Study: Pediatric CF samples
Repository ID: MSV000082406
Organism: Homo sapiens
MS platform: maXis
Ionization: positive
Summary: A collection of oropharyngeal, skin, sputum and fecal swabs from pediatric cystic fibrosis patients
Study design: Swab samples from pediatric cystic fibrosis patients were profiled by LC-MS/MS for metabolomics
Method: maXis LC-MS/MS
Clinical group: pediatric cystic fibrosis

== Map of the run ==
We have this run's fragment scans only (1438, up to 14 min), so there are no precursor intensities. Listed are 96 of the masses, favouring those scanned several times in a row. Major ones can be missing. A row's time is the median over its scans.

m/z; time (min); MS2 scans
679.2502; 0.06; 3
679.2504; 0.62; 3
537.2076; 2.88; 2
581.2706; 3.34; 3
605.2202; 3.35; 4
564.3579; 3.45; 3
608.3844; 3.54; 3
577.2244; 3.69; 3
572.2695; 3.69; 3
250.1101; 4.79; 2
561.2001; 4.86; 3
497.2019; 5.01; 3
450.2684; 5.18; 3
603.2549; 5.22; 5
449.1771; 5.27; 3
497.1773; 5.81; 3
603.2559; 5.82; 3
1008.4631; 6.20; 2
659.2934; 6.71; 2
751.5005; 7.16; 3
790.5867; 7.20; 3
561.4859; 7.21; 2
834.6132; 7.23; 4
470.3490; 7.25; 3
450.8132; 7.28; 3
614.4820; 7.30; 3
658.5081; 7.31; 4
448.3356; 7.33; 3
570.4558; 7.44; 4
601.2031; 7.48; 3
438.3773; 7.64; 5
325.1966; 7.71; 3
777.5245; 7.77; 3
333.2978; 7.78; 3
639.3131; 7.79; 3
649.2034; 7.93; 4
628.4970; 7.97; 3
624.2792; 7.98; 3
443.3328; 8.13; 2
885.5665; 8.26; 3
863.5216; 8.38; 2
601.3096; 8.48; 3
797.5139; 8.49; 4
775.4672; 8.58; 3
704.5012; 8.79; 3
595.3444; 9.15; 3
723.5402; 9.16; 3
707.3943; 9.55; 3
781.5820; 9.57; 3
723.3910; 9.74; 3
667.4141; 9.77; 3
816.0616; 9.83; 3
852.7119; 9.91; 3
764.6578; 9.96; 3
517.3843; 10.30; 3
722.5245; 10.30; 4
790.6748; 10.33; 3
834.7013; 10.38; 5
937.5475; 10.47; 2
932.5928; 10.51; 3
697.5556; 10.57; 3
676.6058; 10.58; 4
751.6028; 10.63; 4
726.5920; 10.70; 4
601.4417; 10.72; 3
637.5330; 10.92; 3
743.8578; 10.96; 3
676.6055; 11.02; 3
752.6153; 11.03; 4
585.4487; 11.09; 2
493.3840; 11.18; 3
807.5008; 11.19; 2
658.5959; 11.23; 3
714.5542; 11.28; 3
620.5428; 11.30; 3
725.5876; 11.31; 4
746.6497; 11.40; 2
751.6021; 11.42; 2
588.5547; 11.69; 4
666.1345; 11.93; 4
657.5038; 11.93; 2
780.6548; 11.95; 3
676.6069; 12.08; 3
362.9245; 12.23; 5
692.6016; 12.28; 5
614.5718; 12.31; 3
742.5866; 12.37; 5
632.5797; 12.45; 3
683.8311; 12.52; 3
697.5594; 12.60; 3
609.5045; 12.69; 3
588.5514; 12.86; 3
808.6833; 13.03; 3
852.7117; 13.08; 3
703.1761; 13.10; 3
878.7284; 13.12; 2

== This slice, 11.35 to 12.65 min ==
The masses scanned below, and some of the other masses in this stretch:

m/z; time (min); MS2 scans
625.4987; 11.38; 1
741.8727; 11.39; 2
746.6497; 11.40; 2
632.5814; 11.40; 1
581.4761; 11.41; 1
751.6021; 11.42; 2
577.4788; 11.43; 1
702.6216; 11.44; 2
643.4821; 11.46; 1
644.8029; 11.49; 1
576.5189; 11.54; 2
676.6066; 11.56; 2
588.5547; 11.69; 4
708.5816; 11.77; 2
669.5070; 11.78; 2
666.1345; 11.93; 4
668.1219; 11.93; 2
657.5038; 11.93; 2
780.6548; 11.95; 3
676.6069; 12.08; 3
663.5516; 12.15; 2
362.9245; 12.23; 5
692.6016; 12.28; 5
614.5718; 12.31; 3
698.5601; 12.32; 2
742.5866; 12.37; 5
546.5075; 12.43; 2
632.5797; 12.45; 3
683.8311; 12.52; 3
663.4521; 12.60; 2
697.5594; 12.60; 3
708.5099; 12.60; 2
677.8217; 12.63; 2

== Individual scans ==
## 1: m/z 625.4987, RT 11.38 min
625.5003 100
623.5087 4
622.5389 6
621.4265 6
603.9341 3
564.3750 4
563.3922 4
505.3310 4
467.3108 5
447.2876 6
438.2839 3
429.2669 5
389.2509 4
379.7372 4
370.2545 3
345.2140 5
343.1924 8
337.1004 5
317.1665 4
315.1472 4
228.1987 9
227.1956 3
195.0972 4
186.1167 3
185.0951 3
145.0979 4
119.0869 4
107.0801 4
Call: Best ion formula, uncertain: C35H70NaO7+. This ion alone may not settle the call.

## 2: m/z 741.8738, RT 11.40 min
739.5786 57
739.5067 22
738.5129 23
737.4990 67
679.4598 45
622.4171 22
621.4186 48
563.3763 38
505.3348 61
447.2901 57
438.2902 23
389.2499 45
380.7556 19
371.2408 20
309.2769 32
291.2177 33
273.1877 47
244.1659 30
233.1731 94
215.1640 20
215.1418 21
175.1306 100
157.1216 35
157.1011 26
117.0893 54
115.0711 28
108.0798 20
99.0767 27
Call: Small ions: 157.1011 C12H13+, 108.0798 C7H10N+.

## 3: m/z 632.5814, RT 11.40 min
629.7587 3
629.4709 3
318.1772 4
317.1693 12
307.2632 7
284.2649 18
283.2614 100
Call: C37H78NO6+; most likely C37H74O6 as [M+NH4]+. No structure assigned. Estimated probability 0.94.
Peaks: 283.2614 C18H35O2+; 307.2632 C20H35O2+
Possible structures for C37H74O6 [M+NH4]+ (probability): CCCCCCCCCCCCCCCC(=O)OCCOCCOCCOCCOCCCCCCCCCCCCC (0.50); other (0.50)

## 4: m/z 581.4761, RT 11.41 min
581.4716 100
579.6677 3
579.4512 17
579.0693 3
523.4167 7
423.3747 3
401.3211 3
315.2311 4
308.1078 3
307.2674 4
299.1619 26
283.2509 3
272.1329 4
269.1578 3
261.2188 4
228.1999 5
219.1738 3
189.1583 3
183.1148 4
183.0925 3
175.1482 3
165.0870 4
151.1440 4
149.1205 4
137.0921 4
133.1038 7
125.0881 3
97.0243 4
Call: Best ion formula, uncertain: C33H66NaO6+. This ion alone may not settle the call.

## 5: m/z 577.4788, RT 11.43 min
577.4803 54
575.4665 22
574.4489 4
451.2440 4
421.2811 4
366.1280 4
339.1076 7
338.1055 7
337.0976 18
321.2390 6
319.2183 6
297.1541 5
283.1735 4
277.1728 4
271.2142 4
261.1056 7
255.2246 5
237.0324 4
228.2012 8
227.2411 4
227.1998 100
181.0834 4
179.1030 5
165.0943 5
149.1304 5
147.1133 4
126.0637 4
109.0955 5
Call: Best ion formula, uncertain: C36H65O5+. A better scan would help confirm this. Estimated probability 0.70.
Peaks: 227.1998 C14H27O2+; 577.4803 C36H65O5+ precursor

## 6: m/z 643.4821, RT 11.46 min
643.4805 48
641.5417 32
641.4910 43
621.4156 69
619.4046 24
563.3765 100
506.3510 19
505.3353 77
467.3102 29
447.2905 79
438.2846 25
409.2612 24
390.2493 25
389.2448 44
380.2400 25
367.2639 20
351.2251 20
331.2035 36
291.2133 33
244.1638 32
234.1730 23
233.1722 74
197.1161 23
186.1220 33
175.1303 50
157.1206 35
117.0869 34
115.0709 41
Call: No annotation.

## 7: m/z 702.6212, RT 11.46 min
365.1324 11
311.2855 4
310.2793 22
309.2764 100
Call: Best ion formula, uncertain: C41H84NO7+. Estimated probability 0.55.
Peaks: 309.2764 C20H37O2+

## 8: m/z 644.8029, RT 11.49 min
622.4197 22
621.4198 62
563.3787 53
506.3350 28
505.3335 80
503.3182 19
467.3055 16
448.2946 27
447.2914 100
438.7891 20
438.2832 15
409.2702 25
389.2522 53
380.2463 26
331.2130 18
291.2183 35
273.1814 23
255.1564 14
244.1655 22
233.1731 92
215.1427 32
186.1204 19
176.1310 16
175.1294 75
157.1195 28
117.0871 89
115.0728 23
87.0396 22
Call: Unknown.

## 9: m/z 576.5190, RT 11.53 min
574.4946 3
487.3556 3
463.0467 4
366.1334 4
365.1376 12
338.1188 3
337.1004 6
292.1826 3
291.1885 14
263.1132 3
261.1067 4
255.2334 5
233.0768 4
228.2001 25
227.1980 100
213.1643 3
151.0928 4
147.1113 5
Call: Composition C33H70NO6+; not identified further. A better scan would help confirm this. Some main peaks are unassigned, so the spectrum may be mixed.

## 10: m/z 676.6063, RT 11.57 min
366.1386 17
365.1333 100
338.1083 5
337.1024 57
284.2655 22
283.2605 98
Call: Best ion formula, uncertain: C39H82NO7+.

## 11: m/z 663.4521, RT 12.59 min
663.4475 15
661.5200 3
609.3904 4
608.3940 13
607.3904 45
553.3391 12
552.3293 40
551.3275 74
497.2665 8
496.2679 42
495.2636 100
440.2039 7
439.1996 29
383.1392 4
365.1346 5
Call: [M+H]+, C42H63O4P, CC(C)(C)c1ccc(OP(=O)(Oc2ccc(C(C)(C)C)cc2C(C)(C)C)Oc2ccc(C(C)(C)C)cc2C(C)(C)C)c(C(C)(C)C)c1, Tris(2,4-di-tert-butylphenyl)phosphate [level 2]. Class: Organic phosphoric acids and derivatives.
Peaks: 383.1392 C22H24O4P+; 495.2636 C30H40O4P+; 551.3275 C34H48O4P+; 607.3904 C38H56O4P+; 663.4475 C42H64O4P+ precursor

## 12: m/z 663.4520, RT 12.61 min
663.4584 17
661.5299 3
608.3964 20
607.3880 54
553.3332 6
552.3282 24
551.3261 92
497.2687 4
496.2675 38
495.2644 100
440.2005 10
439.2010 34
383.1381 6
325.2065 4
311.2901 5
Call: C42H63O4P, seen as [M+H]+. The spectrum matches Tris(2,4-di-tert-butylphenyl)phosphate, CC(C)(C)c1ccc(OP(=O)(Oc2ccc(C(C)(C)C)cc2C(C)(C)C)Oc2ccc(C(C)(C)C)cc2C(C)(C)C)c(C(C)(C)C)c1 (MSI level 2). No standard was run, so an isomer is possible. (Organic acids and derivatives > Organic phosphoric acids and derivatives).
Peaks: 383.1381 C22H24O4P+; 439.2010 C26H32O4P+; 495.2644 C30H40O4P+; 551.3261 C34H48O4P+; 607.3880 C38H56O4P+; 608.3964 C38H57O4P+•; 663.4584 C42H64O4P+ precursor

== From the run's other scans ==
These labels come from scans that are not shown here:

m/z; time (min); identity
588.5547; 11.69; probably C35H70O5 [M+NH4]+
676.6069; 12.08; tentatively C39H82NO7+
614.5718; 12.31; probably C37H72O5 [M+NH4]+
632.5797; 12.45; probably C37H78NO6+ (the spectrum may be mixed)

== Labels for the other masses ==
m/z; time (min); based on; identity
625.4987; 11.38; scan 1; tentatively C35H70NaO7+
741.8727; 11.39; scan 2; unassigned
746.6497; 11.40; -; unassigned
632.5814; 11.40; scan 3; probably C37H74O6 [M+NH4]+
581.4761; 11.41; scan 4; tentatively C33H66NaO6+
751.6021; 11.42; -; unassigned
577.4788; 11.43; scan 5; tentatively C36H65O5+
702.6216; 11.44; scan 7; tentatively C41H84NO7+
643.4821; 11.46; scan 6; unassigned
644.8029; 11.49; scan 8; unassigned
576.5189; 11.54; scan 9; probably C33H70NO6+ (the spectrum may be mixed)
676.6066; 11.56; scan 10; tentatively C39H82NO7+
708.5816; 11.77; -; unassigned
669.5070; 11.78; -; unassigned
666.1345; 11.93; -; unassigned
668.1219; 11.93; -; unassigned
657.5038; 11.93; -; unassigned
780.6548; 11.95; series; probably a PEG-type polymer or detergent, in a series 44.026 Da apart in neutral mass
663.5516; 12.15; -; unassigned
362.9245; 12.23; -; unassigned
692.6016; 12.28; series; probably a PEG-type polymer or detergent, in a series 44.026 Da apart in neutral mass
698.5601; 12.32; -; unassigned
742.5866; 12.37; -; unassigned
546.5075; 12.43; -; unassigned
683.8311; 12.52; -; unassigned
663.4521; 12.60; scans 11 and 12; putatively Tris(2,4-di-tert-butylphenyl)phosphate, C42H63O4P [M+H]+, usually a lab contaminant
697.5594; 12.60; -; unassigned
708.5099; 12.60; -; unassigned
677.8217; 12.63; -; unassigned